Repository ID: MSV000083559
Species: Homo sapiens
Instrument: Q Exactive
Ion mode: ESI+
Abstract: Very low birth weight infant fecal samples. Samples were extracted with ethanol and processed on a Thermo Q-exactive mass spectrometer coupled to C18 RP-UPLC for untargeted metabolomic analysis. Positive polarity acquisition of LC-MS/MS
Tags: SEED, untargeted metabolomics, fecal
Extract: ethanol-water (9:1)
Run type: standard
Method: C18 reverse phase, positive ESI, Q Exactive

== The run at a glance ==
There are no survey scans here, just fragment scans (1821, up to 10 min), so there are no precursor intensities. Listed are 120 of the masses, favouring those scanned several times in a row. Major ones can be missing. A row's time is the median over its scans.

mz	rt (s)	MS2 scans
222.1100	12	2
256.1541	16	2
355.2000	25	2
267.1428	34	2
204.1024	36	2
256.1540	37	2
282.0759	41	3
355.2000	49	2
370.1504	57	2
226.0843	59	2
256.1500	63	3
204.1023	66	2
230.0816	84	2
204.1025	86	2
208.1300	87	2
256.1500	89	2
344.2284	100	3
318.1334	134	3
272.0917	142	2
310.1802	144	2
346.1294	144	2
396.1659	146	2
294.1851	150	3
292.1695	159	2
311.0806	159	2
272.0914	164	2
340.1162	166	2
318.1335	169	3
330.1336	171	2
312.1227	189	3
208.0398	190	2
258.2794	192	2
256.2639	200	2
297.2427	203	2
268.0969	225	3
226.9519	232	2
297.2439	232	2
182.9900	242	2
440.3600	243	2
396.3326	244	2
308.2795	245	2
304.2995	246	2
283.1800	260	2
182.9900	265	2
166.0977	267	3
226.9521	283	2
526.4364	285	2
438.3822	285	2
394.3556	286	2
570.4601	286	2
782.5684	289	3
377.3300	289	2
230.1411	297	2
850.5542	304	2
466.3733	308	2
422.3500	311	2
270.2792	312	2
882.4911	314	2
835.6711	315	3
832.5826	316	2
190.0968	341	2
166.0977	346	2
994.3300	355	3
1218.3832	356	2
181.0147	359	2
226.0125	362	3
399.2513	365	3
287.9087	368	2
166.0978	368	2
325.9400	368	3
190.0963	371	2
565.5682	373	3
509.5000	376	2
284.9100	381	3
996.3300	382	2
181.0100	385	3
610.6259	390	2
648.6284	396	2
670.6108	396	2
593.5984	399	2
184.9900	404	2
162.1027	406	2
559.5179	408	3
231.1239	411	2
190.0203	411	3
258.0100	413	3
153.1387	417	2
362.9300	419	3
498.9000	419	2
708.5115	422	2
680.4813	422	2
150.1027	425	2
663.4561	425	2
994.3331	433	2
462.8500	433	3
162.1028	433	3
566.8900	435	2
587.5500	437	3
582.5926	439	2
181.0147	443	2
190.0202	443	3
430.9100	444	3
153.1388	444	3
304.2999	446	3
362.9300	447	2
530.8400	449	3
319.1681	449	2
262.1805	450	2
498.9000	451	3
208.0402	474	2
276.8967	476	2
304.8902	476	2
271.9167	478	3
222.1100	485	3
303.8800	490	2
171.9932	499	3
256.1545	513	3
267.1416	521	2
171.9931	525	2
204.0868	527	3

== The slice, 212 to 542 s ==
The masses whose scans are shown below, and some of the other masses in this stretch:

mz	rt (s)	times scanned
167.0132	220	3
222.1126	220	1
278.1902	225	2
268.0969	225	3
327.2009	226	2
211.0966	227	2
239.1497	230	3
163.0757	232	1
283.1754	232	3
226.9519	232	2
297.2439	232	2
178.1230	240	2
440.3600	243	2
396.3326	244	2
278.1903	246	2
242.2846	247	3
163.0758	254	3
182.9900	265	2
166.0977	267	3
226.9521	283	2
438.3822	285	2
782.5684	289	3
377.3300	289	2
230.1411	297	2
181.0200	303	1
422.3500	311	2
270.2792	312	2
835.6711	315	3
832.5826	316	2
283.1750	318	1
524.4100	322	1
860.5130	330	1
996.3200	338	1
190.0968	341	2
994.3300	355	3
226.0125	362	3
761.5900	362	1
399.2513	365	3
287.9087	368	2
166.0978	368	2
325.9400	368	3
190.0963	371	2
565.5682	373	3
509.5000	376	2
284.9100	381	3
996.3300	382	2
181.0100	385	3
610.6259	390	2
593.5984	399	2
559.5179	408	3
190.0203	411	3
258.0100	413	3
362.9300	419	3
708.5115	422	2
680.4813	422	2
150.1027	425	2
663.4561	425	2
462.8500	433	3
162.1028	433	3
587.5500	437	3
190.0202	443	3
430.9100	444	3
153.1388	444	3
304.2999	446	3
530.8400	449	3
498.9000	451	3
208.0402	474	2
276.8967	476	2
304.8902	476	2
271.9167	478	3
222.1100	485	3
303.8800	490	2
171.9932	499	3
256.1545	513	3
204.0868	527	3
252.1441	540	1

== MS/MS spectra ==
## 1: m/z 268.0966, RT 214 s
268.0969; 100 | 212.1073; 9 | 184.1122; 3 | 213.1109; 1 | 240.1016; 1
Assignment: Ion formula C16H14NO3+; adduct and structure open. Likely class: Coumarins and derivatives.
Assigned peaks: 184.1122 C13H14N+ loss of C3O3; 212.1073 C14H14NO+ loss of C2O2; 240.1016 C15H14NO2+ loss of CO; 268.0969 C16H14NO3+ (precursor)

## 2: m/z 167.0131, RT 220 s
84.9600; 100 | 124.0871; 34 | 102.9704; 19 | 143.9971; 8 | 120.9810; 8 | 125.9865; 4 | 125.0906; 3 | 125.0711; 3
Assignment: Likely calcium adduct ion: CaC5H7N2O2+.

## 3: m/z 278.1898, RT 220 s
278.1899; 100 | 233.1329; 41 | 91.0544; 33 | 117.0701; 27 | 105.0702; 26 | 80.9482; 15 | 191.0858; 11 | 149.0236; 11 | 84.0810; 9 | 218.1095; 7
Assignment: Ion formula C20H24N+; adduct and structure open. Likely class: Dibenzocycloheptenes.
Assigned peaks: 84.0810 C5H10N+; 91.0544 C7H7+; 105.0702 C8H9+; 117.0701 C9H9+; 191.0858 C15H11+ loss of C5H13N; 218.1095 C17H14+•; 233.1329 C18H17+ loss of C2H7N; 278.1899 C20H24N+ (precursor)

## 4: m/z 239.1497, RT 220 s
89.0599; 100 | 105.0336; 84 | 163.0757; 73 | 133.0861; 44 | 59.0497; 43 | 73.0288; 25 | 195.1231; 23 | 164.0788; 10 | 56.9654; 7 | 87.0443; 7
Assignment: Ion formula C10H23O6+; adduct and structure open. Likely class: Organooxygen compounds. Possibly formed in the source.
Assigned peaks: 59.0497 C3H7O+; 73.0288 C3H5O2+; 87.0443 C4H7O2+; 89.0599 C4H9O2+; 105.0336 C7H5O+; 133.0861 C6H13O3+; 195.1231 C8H19O5+ loss of C2H4O

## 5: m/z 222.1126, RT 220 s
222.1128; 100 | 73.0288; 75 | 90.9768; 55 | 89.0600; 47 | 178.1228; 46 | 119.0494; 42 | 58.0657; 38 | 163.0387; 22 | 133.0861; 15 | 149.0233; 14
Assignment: Tentative composition C12H16NO3+.
Assigned peaks: 58.0657 C3H8N+; 73.0288 C3H5O2+; 119.0494 C8H7O+; 149.0233 C8H5O3+ loss of C4H11N; 163.0387 C9H7O3+ loss of C3H9N; 178.1228 C11H16NO+ loss of CO2; 222.1128 C12H16NO3+ (precursor)

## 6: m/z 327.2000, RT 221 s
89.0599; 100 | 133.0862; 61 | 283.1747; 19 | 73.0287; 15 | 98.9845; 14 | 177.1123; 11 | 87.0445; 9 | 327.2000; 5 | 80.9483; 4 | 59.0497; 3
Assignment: [M+H]+ of C14H30O8; best candidate, uncertain: heptaethylene glycol, OCCOCCOCCOCCOCCOCCOCCO. Likely class: Organooxygen compounds.
Candidates for C14H30O8 [M+H]+, with the chance of each: heptaethylene glycol, OCCOCCOCCOCCOCCOCCOCCO (0.58); none of these (0.42)
Assigned peaks: 73.0287 C3H5O2+; 87.0445 C4H7O2+; 89.0599 C4H9O2+; 133.0862 C6H13O3+; 177.1123 C8H17O4+; 283.1747 C12H27O7+ loss of C2H4O; 327.2000 C14H31O8+ (precursor)

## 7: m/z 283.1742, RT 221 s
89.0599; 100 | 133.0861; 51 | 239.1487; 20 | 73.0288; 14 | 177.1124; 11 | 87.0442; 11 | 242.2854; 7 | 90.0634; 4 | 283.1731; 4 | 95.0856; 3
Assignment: C12H26O7, seen as [M+H]+. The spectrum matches Hexaethylene glycol, O(CCO)CCOCCOCCOCCOCCO (MSI level 2). (Organic oxygen compounds / Organooxygen compounds).
Assigned peaks: 87.0442 C4H7O2+; 89.0599 C4H9O2+; 133.0861 C6H13O3+; 177.1124 C8H17O4+; 239.1487 C10H23O6+ loss of C2H4O; 283.1731 C12H27O7+ (precursor)

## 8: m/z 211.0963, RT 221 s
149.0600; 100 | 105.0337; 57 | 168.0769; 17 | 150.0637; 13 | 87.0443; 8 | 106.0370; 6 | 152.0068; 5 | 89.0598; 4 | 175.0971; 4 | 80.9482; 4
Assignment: [M+H]+ of C11H14O4; best candidate, uncertain: 2-(2-Hydroxyethoxy)ethyl benzoate, O=C(OCCOCCO)c1ccccc1. Likely class: Benzene and substituted derivatives.
Candidates for C11H14O4 [M+H]+, with the chance of each: 2-(2-Hydroxyethoxy)ethyl benzoate, O=C(OCCOCCO)c1ccccc1 (0.57); none of these (0.43)
Assigned peaks: 87.0443 C4H7O2+; 89.0598 C4H9O2+; 105.0337 C7H5O+; 149.0600 C9H9O2+ loss of C2H6O2

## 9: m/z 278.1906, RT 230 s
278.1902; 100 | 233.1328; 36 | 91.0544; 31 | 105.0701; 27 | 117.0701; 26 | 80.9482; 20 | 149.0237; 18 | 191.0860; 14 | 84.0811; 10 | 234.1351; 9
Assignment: Ion formula C20H24N+; adduct and structure open. Likely class: Dibenzocycloheptenes.
Assigned peaks: 84.0811 C5H10N+; 91.0544 C7H7+; 105.0701 C8H9+; 117.0701 C9H9+; 191.0860 C15H11+ loss of C5H13N; 233.1328 C18H17+ loss of C2H7N; 278.1902 C20H24N+ (precursor)

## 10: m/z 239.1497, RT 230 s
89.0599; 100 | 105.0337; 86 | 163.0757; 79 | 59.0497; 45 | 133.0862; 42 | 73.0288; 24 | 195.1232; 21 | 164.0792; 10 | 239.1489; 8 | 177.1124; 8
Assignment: Ion formula C10H23O6+; adduct and structure open. Likely class: Organooxygen compounds. Possibly formed in the source.
Assigned peaks: 59.0497 C3H7O+; 73.0288 C3H5O2+; 89.0599 C4H9O2+; 105.0337 C7H5O+; 133.0862 C6H13O3+; 177.1124 C8H17O4+ loss of C2H6O2; 195.1232 C8H19O5+ loss of C2H4O; 239.1489 C10H23O6+ (precursor)

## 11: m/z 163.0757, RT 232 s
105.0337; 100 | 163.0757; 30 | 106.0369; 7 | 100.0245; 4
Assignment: Ion formula C10H11O2+; adduct and structure open. Possibly formed in the source.
Assigned peaks: 105.0337 C7H5O+ loss of C3H6O; 163.0757 C10H11O2+ (precursor)

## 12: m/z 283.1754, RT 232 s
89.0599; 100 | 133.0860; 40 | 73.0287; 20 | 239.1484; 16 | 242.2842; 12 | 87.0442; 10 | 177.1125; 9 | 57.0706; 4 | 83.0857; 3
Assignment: Formula C12H26O7, ion [M+H]+. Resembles Hexaethylene glycol (OCCOCCOCCOCCOCCOCCO) but not peak for peak; possibly an isomer. Belongs to Organic oxygen compounds > Organooxygen compounds.
Assigned peaks: 87.0442 C4H7O2+; 89.0599 C4H9O2+; 133.0860 C6H13O3+; 177.1125 C8H17O4+; 239.1484 C10H23O6+ loss of C2H4O

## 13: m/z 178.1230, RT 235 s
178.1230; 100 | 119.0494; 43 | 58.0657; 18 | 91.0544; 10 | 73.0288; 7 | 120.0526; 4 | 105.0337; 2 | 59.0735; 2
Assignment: Ion formula C11H16NO+; adduct and structure open. Likely class: Benzene and substituted derivatives.
Candidates for C11H16NO [M]+, with the chance of each: (3-formylphenyl)methyl-trimethylazanium, C[N+](C)(C)Cc1cccc(C=O)c1 (0.34); (2-formylphenyl)methyl-trimethylazanium, C[N+](C)(C)Cc1ccccc1C=O (0.27); trimethyl(phenacyl)azanium, C[N+](C)(C)CC(=O)c1ccccc1 (0.16); (4-formylphenyl)methyl-trimethylazanium, C[N+](C)(C)Cc1ccc(C=O)cc1 (0.04); none of these (0.19)
Assigned peaks: 58.0657 C3H8N+; 91.0544 C7H7+ loss of C4H9NO; 105.0337 C7H5O+ loss of C4H11N; 119.0494 C8H7O+ loss of C3H9N; 178.1230 C11H16NO+ (precursor)

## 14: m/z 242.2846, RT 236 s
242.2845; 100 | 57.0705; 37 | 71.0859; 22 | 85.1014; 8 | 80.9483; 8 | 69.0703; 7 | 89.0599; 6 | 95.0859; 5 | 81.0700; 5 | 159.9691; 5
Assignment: Ion formula C16H36N+; adduct and structure open. Likely class: Organonitrogen compounds.
Assigned peaks: 57.0705 C4H9+; 69.0703 C5H9+; 71.0859 C5H11+; 85.1014 C6H13+; 242.2845 C16H36N+ (precursor)

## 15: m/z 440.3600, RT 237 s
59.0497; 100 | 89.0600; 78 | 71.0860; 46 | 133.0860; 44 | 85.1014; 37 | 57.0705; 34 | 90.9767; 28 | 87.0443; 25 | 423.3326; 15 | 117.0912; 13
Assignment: C22H50NO7+; most likely C22H46O7 as [M+NH4]+. No structure assigned. Likely class: Organooxygen compounds.
Candidates for C22H46O7 [M+NH4]+, with the chance of each: CCCCCCCCCCOCCOCCOCCOCCOCCOCCO (0.44); CC(C)CCCCCCCOCCOCCOCCOCCOCCOCCO (0.07); none of these (0.49)
Assigned peaks: 57.0705 C4H9+; 59.0497 C3H7O+; 71.0860 C5H11+; 85.1014 C6H13+; 87.0443 C4H7O2+; 89.0600 C4H9O2+; 117.0912 C6H13O2+; 133.0860 C6H13O3+; 423.3326 C22H47O7+ loss of NH3

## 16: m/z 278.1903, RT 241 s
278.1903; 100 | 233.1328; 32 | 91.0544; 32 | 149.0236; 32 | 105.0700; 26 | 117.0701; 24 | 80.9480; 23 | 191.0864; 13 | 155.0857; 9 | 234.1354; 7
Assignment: Ion formula C20H24N+; adduct and structure open. Likely class: Dibenzocycloheptenes.
Assigned peaks: 91.0544 C7H7+; 105.0700 C8H9+; 117.0701 C9H9+; 155.0857 C12H11+; 191.0864 C15H11+ loss of C5H13N; 233.1328 C18H17+ loss of C2H7N; 278.1903 C20H24N+ (precursor)

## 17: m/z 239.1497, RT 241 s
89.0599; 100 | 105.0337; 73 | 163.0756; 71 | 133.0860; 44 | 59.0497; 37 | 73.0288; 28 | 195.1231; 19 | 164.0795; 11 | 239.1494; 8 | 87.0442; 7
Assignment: Ion formula C10H23O6+; adduct and structure open. Likely class: Organooxygen compounds. Possibly formed in the source.
Assigned peaks: 59.0497 C3H7O+; 73.0288 C3H5O2+; 87.0442 C4H7O2+; 89.0599 C4H9O2+; 105.0337 C7H5O+; 133.0860 C6H13O3+; 195.1231 C8H19O5+ loss of C2H4O; 239.1494 C10H23O6+ (precursor)

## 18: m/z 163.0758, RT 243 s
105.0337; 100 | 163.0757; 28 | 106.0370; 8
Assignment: Ion formula C10H11O2+; adduct and structure open. Possibly formed in the source.
Assigned peaks: 105.0337 C7H5O+ loss of C3H6O; 163.0757 C10H11O2+ (precursor)

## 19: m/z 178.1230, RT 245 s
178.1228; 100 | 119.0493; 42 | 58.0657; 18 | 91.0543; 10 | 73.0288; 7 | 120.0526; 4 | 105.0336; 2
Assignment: Ion formula C11H16NO+; adduct and structure open. Likely class: Benzene and substituted derivatives.
Candidates for C11H16NO [M]+, with the chance of each: (3-formylphenyl)methyl-trimethylazanium, C[N+](C)(C)Cc1cccc(C=O)c1 (0.34); (2-formylphenyl)methyl-trimethylazanium, C[N+](C)(C)Cc1ccccc1C=O (0.27); trimethyl(phenacyl)azanium, C[N+](C)(C)CC(=O)c1ccccc1 (0.16); (4-formylphenyl)methyl-trimethylazanium, C[N+](C)(C)Cc1ccc(C=O)cc1 (0.04); none of these (0.19)
Assigned peaks: 58.0657 C3H8N+; 91.0543 C7H7+ loss of C4H9NO; 119.0493 C8H7O+ loss of C3H9N; 178.1228 C11H16NO+ (precursor)

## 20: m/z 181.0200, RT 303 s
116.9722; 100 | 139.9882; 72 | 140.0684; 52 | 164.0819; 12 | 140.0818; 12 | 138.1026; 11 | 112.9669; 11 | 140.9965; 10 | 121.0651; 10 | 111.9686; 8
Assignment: No formula scored well. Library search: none.

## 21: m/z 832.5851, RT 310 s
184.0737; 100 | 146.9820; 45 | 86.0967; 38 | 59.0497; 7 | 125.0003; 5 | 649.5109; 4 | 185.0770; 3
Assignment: Tentative composition C46H84NNaO8P+. Likely class: Glycerophospholipids.
Assigned peaks: 59.0497 C3H7O+; 86.0967 C5H12N+; 146.9820 C2H5NaO4P+

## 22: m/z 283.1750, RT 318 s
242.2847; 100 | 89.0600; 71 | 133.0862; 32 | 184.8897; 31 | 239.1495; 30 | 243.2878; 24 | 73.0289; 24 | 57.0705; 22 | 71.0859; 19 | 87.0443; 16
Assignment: Ion formula C12H27O7+; adduct and structure open. Likely class: Organooxygen compounds.
Assigned peaks: 57.0705 C4H9+; 71.0859 C5H11+; 73.0289 C3H5O2+; 87.0443 C4H7O2+; 89.0600 C4H9O2+; 133.0862 C6H13O3+; 239.1495 C10H23O6+ loss of C2H4O

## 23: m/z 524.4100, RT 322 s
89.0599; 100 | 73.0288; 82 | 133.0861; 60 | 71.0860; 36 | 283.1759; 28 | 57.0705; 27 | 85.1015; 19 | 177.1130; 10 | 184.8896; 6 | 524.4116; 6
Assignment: Low-mass fragments fit 89.0599 C4H9O2+, 85.1015 C6H13+, 73.0288 C3H5O2+, 71.0860 C5H11+, 57.0705 C4H9+. Possible markers: 89.0599 (polyethylene glycol unit). No formula scored well. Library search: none.

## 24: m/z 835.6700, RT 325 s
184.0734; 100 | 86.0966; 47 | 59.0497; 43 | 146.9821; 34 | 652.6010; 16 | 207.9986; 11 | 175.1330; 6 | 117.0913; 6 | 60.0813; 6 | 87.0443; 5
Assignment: Ion formula C47H93N2NaO6P+; adduct and structure open. Likely class: Sphingolipids. A better scan would help confirm this.
Assigned peaks: 59.0497 C3H7O+; 60.0813 C3H10N+; 86.0966 C5H12N+; 87.0443 C4H7O2+; 117.0913 C6H13O2+; 146.9821 C2H5NaO4P+; 175.1330 C9H19O3+; 207.9986 C3H8NNaO6P+

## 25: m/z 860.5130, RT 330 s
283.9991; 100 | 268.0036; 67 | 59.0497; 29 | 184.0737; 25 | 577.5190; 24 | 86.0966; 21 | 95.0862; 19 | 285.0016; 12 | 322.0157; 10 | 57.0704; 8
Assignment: Low-mass fragments fit 95.0862 C7H11+, 86.0966 C5H12N+, 59.0497 C3H7O+, 57.0704 C4H9+. No formula scored well. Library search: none.

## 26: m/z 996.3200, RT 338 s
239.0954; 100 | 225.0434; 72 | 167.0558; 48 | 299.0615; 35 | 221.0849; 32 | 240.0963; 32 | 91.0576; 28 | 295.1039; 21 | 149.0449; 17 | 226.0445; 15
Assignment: Reads as siloxane background ion.

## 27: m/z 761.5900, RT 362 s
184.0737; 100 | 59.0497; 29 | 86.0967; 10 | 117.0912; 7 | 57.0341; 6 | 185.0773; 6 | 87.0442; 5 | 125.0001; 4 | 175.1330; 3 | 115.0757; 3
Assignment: Likely the lipid PC 34:1 (C42H82NO8P, [M+H]+). What was isolated is the M+1 isotope of that ion.

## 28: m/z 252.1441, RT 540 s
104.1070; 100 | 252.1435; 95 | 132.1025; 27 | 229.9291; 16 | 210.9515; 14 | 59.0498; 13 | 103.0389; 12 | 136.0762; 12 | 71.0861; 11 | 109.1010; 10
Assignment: Tentative composition C10H22NO6+. A better scan would help confirm this.
Candidates for C10H22NO6 [M]+, with the chance of each: C[N+](C)(C)CCOC(=O)C(O)C(O)C(O)CO (in silico) (0.12); none of these (0.88)
Assigned peaks: 59.0498 C3H7O+; 71.0861 C5H11+; 103.0389 C4H7O3+; 104.1070 C5H14NO+; 109.1010 C8H13+; 132.1025 C6H14NO2+; 136.0762 C8H10NO+; 252.1435 C10H22NO6+ (precursor)

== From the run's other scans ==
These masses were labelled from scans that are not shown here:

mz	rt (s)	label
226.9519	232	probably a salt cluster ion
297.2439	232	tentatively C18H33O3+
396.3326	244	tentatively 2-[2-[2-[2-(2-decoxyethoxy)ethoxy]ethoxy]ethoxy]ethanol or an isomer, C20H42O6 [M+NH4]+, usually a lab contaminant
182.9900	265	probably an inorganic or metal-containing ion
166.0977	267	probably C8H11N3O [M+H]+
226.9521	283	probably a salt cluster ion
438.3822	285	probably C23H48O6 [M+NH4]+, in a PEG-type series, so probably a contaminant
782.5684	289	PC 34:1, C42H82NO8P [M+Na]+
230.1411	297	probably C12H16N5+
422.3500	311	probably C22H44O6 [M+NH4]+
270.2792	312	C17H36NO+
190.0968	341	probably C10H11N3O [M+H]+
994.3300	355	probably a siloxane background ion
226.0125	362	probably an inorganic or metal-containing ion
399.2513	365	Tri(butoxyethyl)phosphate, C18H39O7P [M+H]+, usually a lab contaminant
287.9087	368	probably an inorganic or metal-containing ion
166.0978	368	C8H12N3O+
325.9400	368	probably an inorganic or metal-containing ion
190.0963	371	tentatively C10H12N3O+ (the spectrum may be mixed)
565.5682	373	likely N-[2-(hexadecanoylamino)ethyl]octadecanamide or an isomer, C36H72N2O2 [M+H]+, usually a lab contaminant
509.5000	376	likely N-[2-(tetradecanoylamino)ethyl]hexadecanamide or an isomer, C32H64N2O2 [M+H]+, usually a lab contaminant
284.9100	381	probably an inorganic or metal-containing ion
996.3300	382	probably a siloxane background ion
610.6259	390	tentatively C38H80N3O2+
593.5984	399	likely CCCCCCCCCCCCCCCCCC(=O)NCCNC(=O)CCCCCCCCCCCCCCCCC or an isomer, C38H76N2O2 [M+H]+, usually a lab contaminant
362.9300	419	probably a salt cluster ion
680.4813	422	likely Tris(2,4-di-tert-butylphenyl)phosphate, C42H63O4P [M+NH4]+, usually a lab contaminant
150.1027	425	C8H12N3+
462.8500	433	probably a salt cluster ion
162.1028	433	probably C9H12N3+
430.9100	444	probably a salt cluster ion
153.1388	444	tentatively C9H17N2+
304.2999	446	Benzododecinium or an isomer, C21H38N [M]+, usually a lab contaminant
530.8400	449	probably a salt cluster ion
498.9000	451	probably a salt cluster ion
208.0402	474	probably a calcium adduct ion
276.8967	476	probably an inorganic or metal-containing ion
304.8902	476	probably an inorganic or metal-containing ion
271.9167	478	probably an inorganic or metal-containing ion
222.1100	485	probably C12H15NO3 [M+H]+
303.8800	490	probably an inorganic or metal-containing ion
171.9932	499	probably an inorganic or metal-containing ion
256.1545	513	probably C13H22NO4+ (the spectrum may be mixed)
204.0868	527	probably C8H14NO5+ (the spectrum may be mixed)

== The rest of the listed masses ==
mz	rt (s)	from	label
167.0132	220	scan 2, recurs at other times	probably a calcium adduct ion (perhaps background, or a peak's tail)
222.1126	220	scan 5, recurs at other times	tentatively C12H16NO3+ (perhaps background, or a peak's tail)
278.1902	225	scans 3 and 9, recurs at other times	C20H24N+ (perhaps background, or a peak's tail)
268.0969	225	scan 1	C16H14NO3+
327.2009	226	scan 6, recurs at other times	tentatively heptaethylene glycol, C14H30O8 [M+H]+, usually a lab contaminant (perhaps background, or a peak's tail)
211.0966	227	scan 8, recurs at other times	tentatively 2-(2-Hydroxyethoxy)ethyl benzoate, C11H14O4 [M+H]+, usually a lab contaminant (perhaps background, or a peak's tail)
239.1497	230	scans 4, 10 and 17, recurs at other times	C10H23O6+ (perhaps background, or a peak's tail)
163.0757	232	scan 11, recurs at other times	C10H11O2+ (perhaps background, or a peak's tail)
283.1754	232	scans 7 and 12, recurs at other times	putatively Hexaethylene glycol, C12H26O7 [M+H]+, usually a lab contaminant (perhaps background, or a peak's tail)
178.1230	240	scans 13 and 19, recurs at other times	C11H16NO+ (perhaps background, or a peak's tail)
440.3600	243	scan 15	probably C22H46O7 [M+NH4]+, in a PEG-type series, so probably a contaminant
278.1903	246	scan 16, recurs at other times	C20H24N+ (perhaps background, or a peak's tail)
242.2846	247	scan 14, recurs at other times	C16H36N+ (perhaps background, or a peak's tail)
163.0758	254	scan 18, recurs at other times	C10H11O2+ (perhaps background, or a peak's tail)
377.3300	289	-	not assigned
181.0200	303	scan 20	not assigned
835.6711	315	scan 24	probably C47H93N2NaO6P+
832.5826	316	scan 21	tentatively C46H84NNaO8P+
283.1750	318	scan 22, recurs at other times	C12H27O7+ (perhaps background, or a peak's tail)
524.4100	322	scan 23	not assigned
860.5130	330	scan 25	not assigned
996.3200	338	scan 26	probably a siloxane background ion
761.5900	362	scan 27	perhaps an isotope peak of C42H83NO8P+
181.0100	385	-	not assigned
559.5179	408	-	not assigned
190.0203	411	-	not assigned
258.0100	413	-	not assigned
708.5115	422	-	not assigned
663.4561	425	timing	probably [M+H]+ of the molecule that gives 680.4813 (likely Tris(2,4-di-tert-butylphenyl)phosphate), usually a lab contaminant
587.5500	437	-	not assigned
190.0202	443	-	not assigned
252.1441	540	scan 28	tentatively C10H22NO6+

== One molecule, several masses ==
- At 422 s, 2 masses probably come from one molecule, likely Tris(2,4-di-tert-butylphenyl)phosphate (C42H63O4P), usually a lab contaminant: 680.4813 [M+NH4]+ and 663.4561 [M+H]+.